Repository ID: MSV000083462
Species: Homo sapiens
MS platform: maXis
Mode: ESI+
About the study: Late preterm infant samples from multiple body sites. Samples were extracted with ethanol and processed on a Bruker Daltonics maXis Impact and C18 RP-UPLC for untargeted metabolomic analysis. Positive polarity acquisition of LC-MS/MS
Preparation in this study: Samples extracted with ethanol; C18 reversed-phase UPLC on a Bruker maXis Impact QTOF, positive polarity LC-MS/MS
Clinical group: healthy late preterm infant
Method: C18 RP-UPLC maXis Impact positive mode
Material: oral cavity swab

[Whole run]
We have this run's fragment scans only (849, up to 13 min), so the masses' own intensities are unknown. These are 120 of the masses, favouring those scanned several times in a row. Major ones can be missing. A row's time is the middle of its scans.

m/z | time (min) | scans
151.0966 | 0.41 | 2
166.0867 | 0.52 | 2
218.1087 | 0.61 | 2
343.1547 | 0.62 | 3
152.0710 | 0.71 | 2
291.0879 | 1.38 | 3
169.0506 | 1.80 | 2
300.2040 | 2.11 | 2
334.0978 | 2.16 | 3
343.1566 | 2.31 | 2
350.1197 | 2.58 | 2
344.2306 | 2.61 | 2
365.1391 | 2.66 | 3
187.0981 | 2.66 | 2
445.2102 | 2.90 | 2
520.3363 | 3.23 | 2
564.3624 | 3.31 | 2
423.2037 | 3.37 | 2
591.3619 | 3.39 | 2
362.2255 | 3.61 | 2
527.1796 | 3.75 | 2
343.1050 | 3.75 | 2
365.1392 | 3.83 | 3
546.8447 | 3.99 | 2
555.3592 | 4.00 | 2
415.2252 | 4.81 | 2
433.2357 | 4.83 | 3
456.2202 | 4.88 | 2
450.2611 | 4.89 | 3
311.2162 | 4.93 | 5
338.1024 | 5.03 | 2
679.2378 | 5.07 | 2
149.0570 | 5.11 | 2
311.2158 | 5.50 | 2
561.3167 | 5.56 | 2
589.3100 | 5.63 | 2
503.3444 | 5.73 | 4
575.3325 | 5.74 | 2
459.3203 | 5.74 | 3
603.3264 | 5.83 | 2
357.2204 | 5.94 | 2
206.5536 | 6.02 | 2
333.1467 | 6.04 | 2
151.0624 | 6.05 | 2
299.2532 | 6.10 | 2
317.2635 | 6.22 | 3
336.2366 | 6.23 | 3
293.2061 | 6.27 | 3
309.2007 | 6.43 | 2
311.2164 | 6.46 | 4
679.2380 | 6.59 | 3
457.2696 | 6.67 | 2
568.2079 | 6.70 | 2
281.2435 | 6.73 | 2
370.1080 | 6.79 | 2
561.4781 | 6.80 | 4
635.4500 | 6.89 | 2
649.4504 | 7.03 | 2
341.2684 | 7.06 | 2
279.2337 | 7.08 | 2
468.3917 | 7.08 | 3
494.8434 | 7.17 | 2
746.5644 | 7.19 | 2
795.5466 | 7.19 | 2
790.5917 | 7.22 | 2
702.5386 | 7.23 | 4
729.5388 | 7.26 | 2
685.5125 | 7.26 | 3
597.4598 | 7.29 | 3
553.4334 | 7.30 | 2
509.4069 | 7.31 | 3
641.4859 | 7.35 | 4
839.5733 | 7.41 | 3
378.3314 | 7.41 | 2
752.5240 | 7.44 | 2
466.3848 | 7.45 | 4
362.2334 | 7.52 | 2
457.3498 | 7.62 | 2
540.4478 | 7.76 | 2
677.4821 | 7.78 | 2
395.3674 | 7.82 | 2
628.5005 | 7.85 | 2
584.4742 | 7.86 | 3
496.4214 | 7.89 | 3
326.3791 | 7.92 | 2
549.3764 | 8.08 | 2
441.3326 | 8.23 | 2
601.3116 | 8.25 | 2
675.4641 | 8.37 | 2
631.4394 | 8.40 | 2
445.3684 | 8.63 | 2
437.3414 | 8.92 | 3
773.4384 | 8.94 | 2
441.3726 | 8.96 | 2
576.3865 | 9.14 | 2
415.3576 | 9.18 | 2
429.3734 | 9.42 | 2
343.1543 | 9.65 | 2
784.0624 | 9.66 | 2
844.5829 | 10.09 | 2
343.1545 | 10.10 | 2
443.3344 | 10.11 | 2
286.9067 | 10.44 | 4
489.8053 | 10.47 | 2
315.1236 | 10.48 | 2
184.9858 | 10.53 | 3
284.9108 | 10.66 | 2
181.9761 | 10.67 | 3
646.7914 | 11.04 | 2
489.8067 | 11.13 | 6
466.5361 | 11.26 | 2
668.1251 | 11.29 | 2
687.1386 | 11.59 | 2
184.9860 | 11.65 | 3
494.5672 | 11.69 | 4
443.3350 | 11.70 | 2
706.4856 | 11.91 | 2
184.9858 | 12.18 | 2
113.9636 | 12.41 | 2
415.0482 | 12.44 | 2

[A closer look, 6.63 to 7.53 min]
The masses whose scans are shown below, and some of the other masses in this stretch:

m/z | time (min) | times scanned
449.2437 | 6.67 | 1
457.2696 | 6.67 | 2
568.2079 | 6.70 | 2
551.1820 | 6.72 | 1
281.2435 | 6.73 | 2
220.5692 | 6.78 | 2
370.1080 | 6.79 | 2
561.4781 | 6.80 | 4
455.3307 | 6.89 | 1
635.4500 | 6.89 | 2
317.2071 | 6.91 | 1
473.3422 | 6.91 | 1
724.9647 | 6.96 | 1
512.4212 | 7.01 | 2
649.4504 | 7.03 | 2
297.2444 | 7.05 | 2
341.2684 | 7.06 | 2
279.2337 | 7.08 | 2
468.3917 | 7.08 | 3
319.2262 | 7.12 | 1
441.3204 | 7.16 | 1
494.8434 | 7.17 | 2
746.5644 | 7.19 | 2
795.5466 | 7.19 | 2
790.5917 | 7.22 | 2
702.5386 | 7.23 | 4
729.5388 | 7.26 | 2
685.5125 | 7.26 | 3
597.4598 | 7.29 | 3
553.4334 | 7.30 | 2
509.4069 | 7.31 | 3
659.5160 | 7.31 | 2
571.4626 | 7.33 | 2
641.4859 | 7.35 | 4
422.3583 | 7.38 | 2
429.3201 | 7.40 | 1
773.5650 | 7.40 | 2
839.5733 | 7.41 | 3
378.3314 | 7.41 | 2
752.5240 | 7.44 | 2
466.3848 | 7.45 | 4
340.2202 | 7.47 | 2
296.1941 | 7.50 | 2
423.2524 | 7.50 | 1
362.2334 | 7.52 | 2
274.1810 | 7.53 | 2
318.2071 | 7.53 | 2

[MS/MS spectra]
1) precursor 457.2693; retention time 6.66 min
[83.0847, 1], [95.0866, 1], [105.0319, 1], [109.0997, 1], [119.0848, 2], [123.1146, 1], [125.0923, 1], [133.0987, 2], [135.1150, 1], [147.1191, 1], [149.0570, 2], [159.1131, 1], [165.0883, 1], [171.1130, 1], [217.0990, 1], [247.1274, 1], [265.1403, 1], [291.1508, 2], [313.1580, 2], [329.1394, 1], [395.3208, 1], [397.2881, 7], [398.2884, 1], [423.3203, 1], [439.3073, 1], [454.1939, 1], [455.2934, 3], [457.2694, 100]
Small ions: 95.0866 C7H11+, 83.0847 C6H11+.

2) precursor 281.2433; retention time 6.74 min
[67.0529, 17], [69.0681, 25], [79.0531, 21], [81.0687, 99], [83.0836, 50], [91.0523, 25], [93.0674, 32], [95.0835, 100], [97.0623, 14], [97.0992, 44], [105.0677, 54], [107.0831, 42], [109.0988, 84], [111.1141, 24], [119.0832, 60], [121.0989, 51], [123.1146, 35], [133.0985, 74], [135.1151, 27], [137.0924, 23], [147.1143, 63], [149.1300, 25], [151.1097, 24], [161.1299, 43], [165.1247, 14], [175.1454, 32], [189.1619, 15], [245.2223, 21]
Precursor loses 2 H2O to 245.2223.

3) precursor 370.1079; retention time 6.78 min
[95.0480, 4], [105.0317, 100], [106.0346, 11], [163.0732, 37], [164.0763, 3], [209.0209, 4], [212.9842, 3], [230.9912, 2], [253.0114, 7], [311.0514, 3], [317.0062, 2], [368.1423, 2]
Ranked ion formulas (unconfirmed): C16H18F2N3O3S+ 0.84. The first would be C16H17F2N3O3S as [M+H]+.

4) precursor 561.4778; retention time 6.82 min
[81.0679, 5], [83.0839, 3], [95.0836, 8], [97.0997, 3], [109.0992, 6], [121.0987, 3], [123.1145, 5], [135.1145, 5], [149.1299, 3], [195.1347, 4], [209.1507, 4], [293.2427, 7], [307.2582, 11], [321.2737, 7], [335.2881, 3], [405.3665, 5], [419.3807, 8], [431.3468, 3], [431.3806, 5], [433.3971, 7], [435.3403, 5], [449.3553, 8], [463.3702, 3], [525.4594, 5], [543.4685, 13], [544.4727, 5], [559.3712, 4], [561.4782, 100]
Precursor loses H2O to 543.4685, 2 H2O to 525.4594.

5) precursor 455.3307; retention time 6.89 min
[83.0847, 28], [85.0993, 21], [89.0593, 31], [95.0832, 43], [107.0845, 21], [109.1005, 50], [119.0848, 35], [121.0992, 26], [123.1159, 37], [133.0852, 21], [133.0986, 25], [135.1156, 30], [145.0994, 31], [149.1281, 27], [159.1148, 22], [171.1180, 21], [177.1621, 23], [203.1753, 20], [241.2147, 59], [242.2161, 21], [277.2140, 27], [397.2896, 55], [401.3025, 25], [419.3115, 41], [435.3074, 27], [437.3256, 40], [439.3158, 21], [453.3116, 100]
Precursor loses 2 H2O to 419.3115. Small ions: 171.1180 C13H15+, 149.1281 C6H17N2O2+, 89.0593 C4H9O2+, 83.0847 C6H11+.

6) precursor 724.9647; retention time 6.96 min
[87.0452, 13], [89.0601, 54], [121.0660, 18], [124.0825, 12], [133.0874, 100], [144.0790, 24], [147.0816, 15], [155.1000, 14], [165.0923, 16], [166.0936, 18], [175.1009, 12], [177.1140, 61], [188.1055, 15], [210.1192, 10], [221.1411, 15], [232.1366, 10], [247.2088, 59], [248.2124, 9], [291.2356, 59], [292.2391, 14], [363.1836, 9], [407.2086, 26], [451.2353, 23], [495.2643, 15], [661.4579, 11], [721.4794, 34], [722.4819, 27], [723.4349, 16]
Small ions: 89.0601 C4H9O2+, 87.0452 C4H7O2+.

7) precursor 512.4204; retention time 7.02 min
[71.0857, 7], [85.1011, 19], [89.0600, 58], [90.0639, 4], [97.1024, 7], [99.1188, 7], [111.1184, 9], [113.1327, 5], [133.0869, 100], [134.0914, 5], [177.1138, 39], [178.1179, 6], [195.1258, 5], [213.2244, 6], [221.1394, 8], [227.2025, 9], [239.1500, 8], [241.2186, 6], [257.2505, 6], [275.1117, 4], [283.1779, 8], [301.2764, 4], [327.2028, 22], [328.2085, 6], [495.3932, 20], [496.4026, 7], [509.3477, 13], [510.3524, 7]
[M+NH4]+ of C26H54O8; a weak lead is Dodecylheptaglycol, CCCCCCCCCCCCOCCOCCOCCOCCOCCOCCOCCO or something close to it. Estimated probability 0.67. Likely class: Organooxygen compounds.
Assigned peaks: m/z 71.0857 C5H11+ | m/z 85.1011 C6H13+ | m/z 89.0600 C4H9O2+ | m/z 97.1024 C7H13+ | m/z 99.1188 C7H15+ | m/z 111.1184 C8H15+ | m/z 113.1327 C8H17+ | m/z 133.0869 C6H13O3+ | m/z 177.1138 C8H17O4+ | m/z 221.1394 C10H21O5+ | m/z 227.2025 C14H27O2+ | m/z 239.1500 C10H23O6+ | m/z 241.2186 C15H29O2+ | m/z 257.2505 C16H33O2+ | m/z 283.1779 C12H27O7+ | m/z 327.2028 C14H31O8+ | m/z 495.3932 C26H55O8+ (NH3 lost)

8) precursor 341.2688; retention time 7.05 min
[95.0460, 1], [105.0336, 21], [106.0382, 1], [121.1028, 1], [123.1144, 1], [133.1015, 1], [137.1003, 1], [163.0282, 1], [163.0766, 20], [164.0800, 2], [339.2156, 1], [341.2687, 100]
Ranked ion formulas (unconfirmed): C20H37O4+ 0.49; C18H38NaO4+ 0.09.

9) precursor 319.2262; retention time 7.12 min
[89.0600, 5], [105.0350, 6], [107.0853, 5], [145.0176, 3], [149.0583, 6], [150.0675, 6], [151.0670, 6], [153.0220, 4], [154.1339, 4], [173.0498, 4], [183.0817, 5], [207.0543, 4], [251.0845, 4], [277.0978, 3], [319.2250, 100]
Ion formula probably C20H31O3+. A better scan would help confirm this.

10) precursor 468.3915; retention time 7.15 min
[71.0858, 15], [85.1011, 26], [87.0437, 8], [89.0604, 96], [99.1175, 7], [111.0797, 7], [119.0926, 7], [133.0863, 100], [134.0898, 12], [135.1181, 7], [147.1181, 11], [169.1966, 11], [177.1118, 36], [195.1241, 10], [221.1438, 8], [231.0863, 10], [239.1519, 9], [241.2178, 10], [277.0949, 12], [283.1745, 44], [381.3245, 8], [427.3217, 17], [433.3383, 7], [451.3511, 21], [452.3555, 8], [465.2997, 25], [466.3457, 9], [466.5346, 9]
Ion formula probably C24H54NO7+. Estimated probability 0.57.
Assigned peaks: m/z 71.0858 C5H11+ | m/z 85.1011 C6H13+ | m/z 87.0437 C4H7O2+ | m/z 99.1175 C7H15+ | m/z 111.0797 C7H11O+ | m/z 135.1181 C10H15+ | m/z 147.1181 C11H15+ | m/z 169.1966 C12H25+ | m/z 195.1241 C8H19O5+ | m/z 239.1519 C10H23O6+ | m/z 241.2178 C15H29O2+ | m/z 283.1745 C12H27O7+
Chance of each structure for C24H50O7 [M+NH4]+: 0.39 Hexaethylene glycol monododecyl ether, CCCCCCCCCCCCOCCOCCOCCOCCOCCOCCO | 0.61 none of these

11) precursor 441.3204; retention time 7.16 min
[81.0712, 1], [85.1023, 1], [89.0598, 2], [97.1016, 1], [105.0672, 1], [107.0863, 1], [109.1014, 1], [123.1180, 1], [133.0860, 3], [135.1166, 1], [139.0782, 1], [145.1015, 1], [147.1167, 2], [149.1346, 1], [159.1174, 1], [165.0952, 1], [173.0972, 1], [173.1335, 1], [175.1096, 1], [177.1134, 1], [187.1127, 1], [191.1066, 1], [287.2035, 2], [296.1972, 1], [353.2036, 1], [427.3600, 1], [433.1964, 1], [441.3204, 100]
Small ions: 173.1335 C13H17+, 149.1346 C11H17+, 123.1180 C9H15+, 107.0863 C8H11+, 97.1016 C7H13+, 89.0598 C4H9O2+, 85.1023 C6H13+, 81.0712 C6H9+.

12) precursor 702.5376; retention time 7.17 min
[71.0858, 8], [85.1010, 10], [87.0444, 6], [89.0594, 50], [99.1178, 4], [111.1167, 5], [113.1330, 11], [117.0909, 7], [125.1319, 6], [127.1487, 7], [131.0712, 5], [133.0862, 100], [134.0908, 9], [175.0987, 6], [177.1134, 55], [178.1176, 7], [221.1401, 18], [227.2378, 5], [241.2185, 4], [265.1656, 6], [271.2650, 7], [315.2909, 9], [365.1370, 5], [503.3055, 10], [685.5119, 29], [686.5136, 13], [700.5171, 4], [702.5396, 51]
[M+NH4]+ of C35H72O12; a weak lead is CCCCCCCCCCCCCOCCOCCOCCOCCOCCOCCOCCOCCOCCOCCOCCO or something close to it. Estimated probability 0.51. Likely class: Organooxygen compounds.
Assigned peaks: m/z 71.0858 C5H11+ | m/z 85.1010 C6H13+ | m/z 87.0444 C4H7O2+ | m/z 89.0594 C4H9O2+ | m/z 99.1178 C7H15+ | m/z 111.1167 C8H15+ | m/z 113.1330 C8H17+ | m/z 117.0909 C6H13O2+ | m/z 125.1319 C9H17+ | m/z 127.1487 C9H19+ | m/z 131.0712 C6H11O3+ | m/z 133.0862 C6H13O3+ | m/z 175.0987 C8H15O4+ | m/z 177.1134 C8H17O4+ | m/z 221.1401 C10H21O5+ | m/z 227.2378 C15H31O+ | m/z 241.2185 C15H29O2+ | m/z 265.1656 C12H25O6+ | m/z 271.2650 C17H35O2+ | m/z 315.2909 C19H39O3+ | m/z 503.3055 C22H47O12+ | m/z 685.5119 C35H73O12+ (NH3 lost) | m/z 702.5396 C35H76NO12+ precursor
Chance of each structure for C35H72O12 [M+NH4]+: 0.41 CCCCCCCCCCCCCOCCOCCOCCOCCOCCOCCOCCOCCOCCOCCOCCO | 0.07 CC(C)CCCCCCCCCCOCCOCCOCCOCCOCCOCCOCCOCCOCCOCCOCCO | 0.52 none of these

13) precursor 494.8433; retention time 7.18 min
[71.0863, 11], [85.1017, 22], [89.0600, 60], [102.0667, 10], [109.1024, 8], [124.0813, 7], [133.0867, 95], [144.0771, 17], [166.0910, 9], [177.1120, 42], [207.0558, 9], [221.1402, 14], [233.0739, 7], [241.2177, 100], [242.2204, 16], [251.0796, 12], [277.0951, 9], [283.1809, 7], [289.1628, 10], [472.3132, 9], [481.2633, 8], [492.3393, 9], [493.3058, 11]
Small ions: 109.1024 C8H13+, 89.0600 C4H9O2+, 85.1017 C6H13+, 71.0863 C5H11+.

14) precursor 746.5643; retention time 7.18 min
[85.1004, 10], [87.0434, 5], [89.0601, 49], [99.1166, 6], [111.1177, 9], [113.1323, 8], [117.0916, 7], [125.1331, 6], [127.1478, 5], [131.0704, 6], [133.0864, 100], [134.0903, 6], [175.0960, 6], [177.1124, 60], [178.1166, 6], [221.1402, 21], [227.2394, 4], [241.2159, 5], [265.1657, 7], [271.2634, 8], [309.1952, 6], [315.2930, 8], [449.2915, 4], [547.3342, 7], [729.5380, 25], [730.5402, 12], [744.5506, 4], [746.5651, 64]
Ion formula probably C37H80NO13+. Estimated probability 0.53.
Assigned peaks: m/z 85.1004 C6H13+ | m/z 87.0434 C4H7O2+ | m/z 89.0601 C4H9O2+ | m/z 99.1166 C7H15+ | m/z 111.1177 C8H15+ | m/z 113.1323 C8H17+ | m/z 117.0916 C6H13O2+ | m/z 125.1331 C9H17+ | m/z 127.1478 C9H19+ | m/z 131.0704 C6H11O3+ | m/z 133.0864 C6H13O3+ | m/z 175.0960 C8H15O4+ | m/z 177.1124 C8H17O4+ | m/z 221.1402 C10H21O5+ | m/z 227.2394 C15H31O+ | m/z 241.2159 C15H29O2+ | m/z 265.1657 C12H25O6+ | m/z 271.2634 C17H35O2+ | m/z 547.3342 C24H51O13+ | m/z 729.5380 C37H77O13+ (NH3 lost) | m/z 746.5651 C37H80NO13+ precursor
Chance of each structure for C37H76O13 [M+NH4]+: 0.28 CCCCCCCCCCCCCOCCOCCOCCOCCOCCOCCOCCOCCOCCOCCOCCOCCO | 0.04 CC(C)CCCCCCCCCCOCCOCCOCCOCCOCCOCCOCCOCCOCCOCCOCCOCCO | 0.03 CCCCCCC(CCCCC)COCCOCCOCCOCCOCCOCCOCCOCCOCCOCCOCCOCCO | 0.65 none of these

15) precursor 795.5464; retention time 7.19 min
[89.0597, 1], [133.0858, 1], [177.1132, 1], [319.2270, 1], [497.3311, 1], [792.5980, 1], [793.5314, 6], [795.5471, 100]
Ion formula probably C39H80NaO14+. This ion alone may not settle the call.

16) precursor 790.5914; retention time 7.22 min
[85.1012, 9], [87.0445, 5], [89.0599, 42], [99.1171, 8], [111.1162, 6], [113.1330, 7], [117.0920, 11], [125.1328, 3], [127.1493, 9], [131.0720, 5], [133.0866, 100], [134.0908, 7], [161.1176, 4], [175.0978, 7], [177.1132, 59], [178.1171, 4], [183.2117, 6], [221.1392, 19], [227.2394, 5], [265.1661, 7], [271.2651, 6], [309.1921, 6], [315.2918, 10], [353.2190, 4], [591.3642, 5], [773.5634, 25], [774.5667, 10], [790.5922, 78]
Ion C39H84NO14+, likely [M+NH4]+ of C39H80O14; structure open. Estimated probability 0.90. Likely class: Organooxygen compounds.
Assigned peaks: m/z 85.1012 C6H13+ | m/z 87.0445 C4H7O2+ | m/z 89.0599 C4H9O2+ | m/z 99.1171 C7H15+ | m/z 111.1162 C8H15+ | m/z 113.1330 C8H17+ | m/z 117.0920 C6H13O2+ | m/z 127.1493 C9H19+ | m/z 131.0720 C6H11O3+ | m/z 133.0866 C6H13O3+ | m/z 161.1176 C8H17O3+ | m/z 175.0978 C8H15O4+ | m/z 177.1132 C8H17O4+ | m/z 183.2117 C13H27+ | m/z 221.1392 C10H21O5+ | m/z 227.2394 C15H31O+ | m/z 265.1661 C12H25O6+ | m/z 271.2651 C17H35O2+ | m/z 309.1921 C14H29O7+ | m/z 315.2918 C19H39O3+ | m/z 591.3642 C26H55O14+ | m/z 773.5634 C39H81O14+ (NH3 lost) | m/z 790.5922 C39H84NO14+ precursor
Chance of each structure for C39H80O14 [M+NH4]+: 0.37 CCCCCCCCCCCCCOCCOCCOCCOCCOCCOCCOCCOCCOCCOCCOCCOCCOCCO | 0.06 CC(C)CCCCCCCCCCOCCOCCOCCOCCOCCOCCOCCOCCOCCOCCOCCOCCOCCO | 0.57 none of these

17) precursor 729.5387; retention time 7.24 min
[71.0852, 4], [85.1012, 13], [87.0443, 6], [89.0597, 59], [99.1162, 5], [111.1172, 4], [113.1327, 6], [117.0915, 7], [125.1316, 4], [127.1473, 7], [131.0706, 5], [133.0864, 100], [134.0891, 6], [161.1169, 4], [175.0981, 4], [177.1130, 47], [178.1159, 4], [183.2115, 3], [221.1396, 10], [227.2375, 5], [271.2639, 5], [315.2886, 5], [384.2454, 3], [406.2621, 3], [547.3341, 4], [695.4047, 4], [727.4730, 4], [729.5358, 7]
[M+H]+ of C37H76O13; a weak lead is CCCCCCCCCCCCCOCCOCCOCCOCCOCCOCCOCCOCCOCCOCCOCCOCCO or something close to it. Estimated probability 0.51. Likely class: Organooxygen compounds.
Assigned peaks: m/z 71.0852 C5H11+ | m/z 85.1012 C6H13+ | m/z 87.0443 C4H7O2+ | m/z 89.0597 C4H9O2+ | m/z 99.1162 C7H15+ | m/z 113.1327 C8H17+ | m/z 117.0915 C6H13O2+ | m/z 127.1473 C9H19+ | m/z 131.0706 C6H11O3+ | m/z 133.0864 C6H13O3+ | m/z 175.0981 C8H15O4+ | m/z 177.1130 C8H17O4+ | m/z 221.1396 C10H21O5+ | m/z 227.2375 C15H31O+ | m/z 271.2639 C17H35O2+ | m/z 315.2886 C19H39O3+ | m/z 729.5358 C37H77O13+ precursor
Chance of each structure for C37H76O13 [M+H]+: 0.36 CCCCCCCCCCCCCOCCOCCOCCOCCOCCOCCOCCOCCOCCOCCOCCOCCO | 0.06 CC(C)CCCCCCCCCCOCCOCCOCCOCCOCCOCCOCCOCCOCCOCCOCCOCCO | 0.05 CCCCCCC(CCCCC)COCCOCCOCCOCCOCCOCCOCCOCCOCCOCCOCCOCCO | 0.04 CCCCCCCC(CCCCC)OCCOCCOCCOCCOCCOCCOCCOCCOCCOCCOCCOCCO | 0.49 none of these

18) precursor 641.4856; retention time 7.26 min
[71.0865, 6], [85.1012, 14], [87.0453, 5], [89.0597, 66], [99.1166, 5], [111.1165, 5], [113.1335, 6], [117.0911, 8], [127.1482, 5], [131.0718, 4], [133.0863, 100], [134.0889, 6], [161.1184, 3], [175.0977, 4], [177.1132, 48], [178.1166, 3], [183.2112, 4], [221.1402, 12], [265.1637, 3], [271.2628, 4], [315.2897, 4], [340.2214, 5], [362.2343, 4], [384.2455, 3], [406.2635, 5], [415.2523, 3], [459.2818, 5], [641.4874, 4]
[M+H]+ of C33H68O11; a weak lead is C13-Alcohol-10-ethoxylate, CCCCCCCCCCCCCOCCOCCOCCOCCOCCOCCOCCOCCOCCOCCO or something close to it. Estimated probability 0.51. Likely class: Organooxygen compounds.
Assigned peaks: m/z 71.0865 C5H11+ | m/z 85.1012 C6H13+ | m/z 87.0453 C4H7O2+ | m/z 89.0597 C4H9O2+ | m/z 99.1166 C7H15+ | m/z 111.1165 C8H15+ | m/z 113.1335 C8H17+ | m/z 117.0911 C6H13O2+ | m/z 127.1482 C9H19+ | m/z 133.0863 C6H13O3+ | m/z 175.0977 C8H15O4+ | m/z 177.1132 C8H17O4+ | m/z 221.1402 C10H21O5+ | m/z 315.2897 C19H39O3+ | m/z 459.2818 C20H43O11+ | m/z 641.4874 C33H69O11+ precursor
Chance of each structure for C33H68O11 [M+H]+: 0.34 C13-Alcohol-10-ethoxylate, CCCCCCCCCCCCCOCCOCCOCCOCCOCCOCCOCCOCCOCCOCCO | 0.03 CC(C)CCCCCCCCCCOCCOCCOCCOCCOCCOCCOCCOCCOCCOCCO | 0.63 none of these

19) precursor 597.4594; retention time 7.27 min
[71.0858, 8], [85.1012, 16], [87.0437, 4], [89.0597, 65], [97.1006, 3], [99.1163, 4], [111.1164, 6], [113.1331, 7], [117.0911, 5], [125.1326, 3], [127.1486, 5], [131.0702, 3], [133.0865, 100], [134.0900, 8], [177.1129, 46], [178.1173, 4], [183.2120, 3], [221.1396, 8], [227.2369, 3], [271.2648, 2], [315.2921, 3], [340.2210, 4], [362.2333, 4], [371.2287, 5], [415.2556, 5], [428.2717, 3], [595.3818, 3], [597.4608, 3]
Ion C31H65O10+, likely [M+H]+ of C31H64O10; structure open. Estimated probability 0.82. Likely class: Organooxygen compounds.
Assigned peaks: m/z 71.0858 C5H11+ | m/z 85.1012 C6H13+ | m/z 87.0437 C4H7O2+ | m/z 89.0597 C4H9O2+ | m/z 99.1163 C7H15+ | m/z 111.1164 C8H15+ | m/z 113.1331 C8H17+ | m/z 117.0911 C6H13O2+ | m/z 127.1486 C9H19+ | m/z 133.0865 C6H13O3+ | m/z 177.1129 C8H17O4+ | m/z 221.1396 C10H21O5+ | m/z 371.2287 C16H35O9+ | m/z 415.2556 C18H39O10+ | m/z 597.4608 C31H65O10+ precursor
Chance of each structure for C31H64O10 [M+H]+: 0.35 CCCCCCCCCCCCCOCCOCCOCCOCCOCCOCCOCCOCCOCCO | 0.04 CCCCCCCCCCC(C)COCCOCCOCCOCCOCCOCCOCCOCCOCCO | 0.04 CC(C)CCCCCCCCCCOCCOCCOCCOCCOCCOCCOCCOCCOCCO | 0.03 CCCCCCCC(CCCCC)OCCOCCOCCOCCOCCOCCOCCOCCOCCO | 0.54 none of these

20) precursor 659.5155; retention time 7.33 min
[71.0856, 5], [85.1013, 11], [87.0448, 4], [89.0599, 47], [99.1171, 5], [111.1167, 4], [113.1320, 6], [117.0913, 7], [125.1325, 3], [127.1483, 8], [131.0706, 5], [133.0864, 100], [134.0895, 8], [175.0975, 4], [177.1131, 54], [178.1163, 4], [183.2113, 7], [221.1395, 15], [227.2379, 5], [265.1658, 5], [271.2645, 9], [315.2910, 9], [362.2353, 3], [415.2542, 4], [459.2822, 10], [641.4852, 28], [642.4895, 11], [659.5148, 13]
Small ions: 127.1483 C9H19+, 113.1320 C8H17+, 99.1171 C7H15+, 89.0599 C4H9O2+, 85.1013 C6H13+, 71.0856 C5H11+.

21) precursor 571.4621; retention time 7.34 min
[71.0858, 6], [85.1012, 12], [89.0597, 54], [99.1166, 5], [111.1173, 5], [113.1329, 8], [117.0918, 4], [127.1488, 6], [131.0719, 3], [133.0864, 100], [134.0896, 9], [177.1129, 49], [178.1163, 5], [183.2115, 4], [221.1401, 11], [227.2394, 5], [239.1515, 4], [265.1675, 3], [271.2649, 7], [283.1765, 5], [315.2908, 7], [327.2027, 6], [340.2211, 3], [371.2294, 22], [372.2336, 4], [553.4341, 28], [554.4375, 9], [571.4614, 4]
Small ions: 127.1488 C9H19+, 113.1329 C8H17+, 111.1173 C8H15+, 89.0597 C4H9O2+, 85.1012 C6H13+, 71.0858 C5H11+.

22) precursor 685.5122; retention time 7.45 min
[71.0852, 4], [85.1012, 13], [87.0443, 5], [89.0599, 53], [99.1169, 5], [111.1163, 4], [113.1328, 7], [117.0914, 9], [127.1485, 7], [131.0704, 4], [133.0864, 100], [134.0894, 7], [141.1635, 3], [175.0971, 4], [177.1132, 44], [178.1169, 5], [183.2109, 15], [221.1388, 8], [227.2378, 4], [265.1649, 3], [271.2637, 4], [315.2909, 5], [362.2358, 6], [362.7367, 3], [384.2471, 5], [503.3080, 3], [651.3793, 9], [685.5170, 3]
This mass peaks at the same time as that of scan 12, and the two masses fit one molecule, C35H72O12, as [M+NH4]+ there and [M+H]+ here. [M+H]+ of C35H72O12; a weak lead is CCCCCCCCCCCCCOCCOCCOCCOCCOCCOCCOCCOCCOCCOCCOCCO or something close to it. Estimated probability 0.50. Likely class: Organooxygen compounds.
Assigned peaks: m/z 71.0852 C5H11+ | m/z 85.1012 C6H13+ | m/z 87.0443 C4H7O2+ | m/z 89.0599 C4H9O2+ | m/z 99.1169 C7H15+ | m/z 113.1328 C8H17+ | m/z 117.0914 C6H13O2+ | m/z 127.1485 C9H19+ | m/z 131.0704 C6H11O3+ | m/z 133.0864 C6H13O3+ | m/z 175.0971 C8H15O4+ | m/z 177.1132 C8H17O4+ | m/z 183.2109 C13H27+ | m/z 221.1388 C10H21O5+ | m/z 227.2378 C15H31O+ | m/z 315.2909 C19H39O3+ | m/z 685.5170 C35H73O12+ precursor
Chance of each structure for C35H72O12 [M+H]+: 0.42 CCCCCCCCCCCCCOCCOCCOCCOCCOCCOCCOCCOCCOCCOCCOCCO | 0.05 CC(C)CCCCCCCCCCOCCOCCOCCOCCOCCOCCOCCOCCOCCOCCOCCO | 0.53 none of these

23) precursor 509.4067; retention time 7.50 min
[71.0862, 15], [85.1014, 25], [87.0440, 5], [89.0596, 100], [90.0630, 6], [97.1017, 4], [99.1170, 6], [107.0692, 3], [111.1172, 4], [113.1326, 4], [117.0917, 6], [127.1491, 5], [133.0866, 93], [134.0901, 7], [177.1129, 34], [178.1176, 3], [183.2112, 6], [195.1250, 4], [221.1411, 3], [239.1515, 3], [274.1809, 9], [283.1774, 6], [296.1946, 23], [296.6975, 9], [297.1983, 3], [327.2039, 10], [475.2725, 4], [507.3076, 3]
Ion C27H57O8+, likely [M+H]+ of C27H56O8; structure open. Estimated probability 0.97. Likely class: Organooxygen compounds.
Assigned peaks: m/z 71.0862 C5H11+ | m/z 85.1014 C6H13+ | m/z 87.0440 C4H7O2+ | m/z 99.1170 C7H15+ | m/z 113.1326 C8H17+ | m/z 117.0917 C6H13O2+ | m/z 127.1491 C9H19+ | m/z 183.2112 C13H27+ | m/z 283.1774 C12H27O7+ | m/z 327.2039 C14H31O8+
Chance of each structure for C27H56O8 [M+H]+: 0.13 CCCCCCCCCCCCCOCCOCCOCCOCCOCCOCCOCCO | 0.09 CC(C)CCCCCCCCCCOCCOCCOCCOCCOCCOCCOCCO | 0.78 none of these

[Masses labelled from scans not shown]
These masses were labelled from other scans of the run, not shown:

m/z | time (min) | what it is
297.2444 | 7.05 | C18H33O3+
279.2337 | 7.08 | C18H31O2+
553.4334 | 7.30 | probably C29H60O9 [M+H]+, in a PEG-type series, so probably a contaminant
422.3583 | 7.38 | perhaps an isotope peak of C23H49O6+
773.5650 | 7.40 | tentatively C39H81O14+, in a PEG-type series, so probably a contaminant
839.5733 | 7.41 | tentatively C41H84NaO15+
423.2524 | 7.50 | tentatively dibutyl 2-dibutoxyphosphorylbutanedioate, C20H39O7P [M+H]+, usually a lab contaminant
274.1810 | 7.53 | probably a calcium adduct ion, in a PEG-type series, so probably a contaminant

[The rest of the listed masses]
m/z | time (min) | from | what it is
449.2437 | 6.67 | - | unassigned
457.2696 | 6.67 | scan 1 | unassigned
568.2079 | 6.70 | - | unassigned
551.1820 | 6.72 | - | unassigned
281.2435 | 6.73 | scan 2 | unassigned
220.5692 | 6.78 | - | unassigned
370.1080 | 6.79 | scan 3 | unassigned
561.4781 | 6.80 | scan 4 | unassigned
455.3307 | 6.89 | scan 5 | unassigned
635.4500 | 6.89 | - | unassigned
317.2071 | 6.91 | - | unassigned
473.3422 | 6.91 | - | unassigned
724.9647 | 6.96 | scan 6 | unassigned
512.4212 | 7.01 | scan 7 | tentatively Dodecylheptaglycol or an isomer, C26H54O8 [M+NH4]+, usually a lab contaminant
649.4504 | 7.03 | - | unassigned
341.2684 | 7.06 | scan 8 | unassigned
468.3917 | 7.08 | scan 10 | tentatively C24H54NO7+
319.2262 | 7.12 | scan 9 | tentatively C20H31O3+
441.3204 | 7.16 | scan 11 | unassigned
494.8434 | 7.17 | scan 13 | unassigned
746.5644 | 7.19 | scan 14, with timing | probably [M+NH4]+ of the molecule that gives 729.5388 (C37H76O13), usually a lab contaminant
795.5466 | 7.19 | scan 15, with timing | probably [M+Na]+ of the molecule that gives 790.5917 (C39H80O14)
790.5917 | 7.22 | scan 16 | probably C39H80O14 [M+NH4]+
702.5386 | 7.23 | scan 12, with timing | probably [M+NH4]+ of the molecule that gives 685.5125 (C35H72O12), usually a lab contaminant
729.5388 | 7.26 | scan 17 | tentatively CCCCCCCCCCCCCOCCOCCOCCOCCOCCOCCOCCOCCOCCOCCOCCOCCO or an isomer, C37H76O13 [M+H]+, usually a lab contaminant
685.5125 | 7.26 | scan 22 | tentatively CCCCCCCCCCCCCOCCOCCOCCOCCOCCOCCOCCOCCOCCOCCOCCO or an isomer, C35H72O12 [M+H]+, usually a lab contaminant
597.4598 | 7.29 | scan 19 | probably C31H64O10 [M+H]+, in a PEG-type series, so probably a contaminant
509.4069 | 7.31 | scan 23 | probably C27H56O8 [M+H]+, in a PEG-type series, so probably a contaminant
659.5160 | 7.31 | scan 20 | unassigned
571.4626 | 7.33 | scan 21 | unassigned
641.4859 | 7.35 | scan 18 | tentatively C13-Alcohol-10-ethoxylate or an isomer, C33H68O11 [M+H]+, usually a lab contaminant
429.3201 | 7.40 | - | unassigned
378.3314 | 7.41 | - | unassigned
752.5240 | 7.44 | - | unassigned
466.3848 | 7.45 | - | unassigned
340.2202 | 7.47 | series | probably a PEG-type polymer or detergent, in a series with steps of C2H4O
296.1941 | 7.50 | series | probably a PEG-type polymer or detergent, in a series with steps of C2H4O
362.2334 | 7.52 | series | probably a PEG-type polymer or detergent, in a series with steps of C2H4O
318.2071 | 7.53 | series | probably a PEG-type polymer or detergent, in a series with steps of C2H4O

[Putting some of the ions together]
- At 7.22 min, 2 masses probably come from one molecule, C39H80O14: 790.5917 [M+NH4]+ and 795.5466 [M+Na]+.
- At 7.26 min, 2 masses probably come from one molecule, tentatively CCCCCCCCCCCCCOCCOCCOCCOCCOCCOCCOCCOCCOCCOCCOCCOCCO or an isomer (C37H76O13), usually a lab contaminant: 729.5388 [M+H]+ and 746.5644 [M+NH4]+.
- At 7.26 min, 2 masses probably come from one molecule, tentatively CCCCCCCCCCCCCOCCOCCOCCOCCOCCOCCOCCOCCOCCOCCOCCO or an isomer (C35H72O12), usually a lab contaminant: 685.5125 [M+H]+ and 702.5386 [M+NH4]+.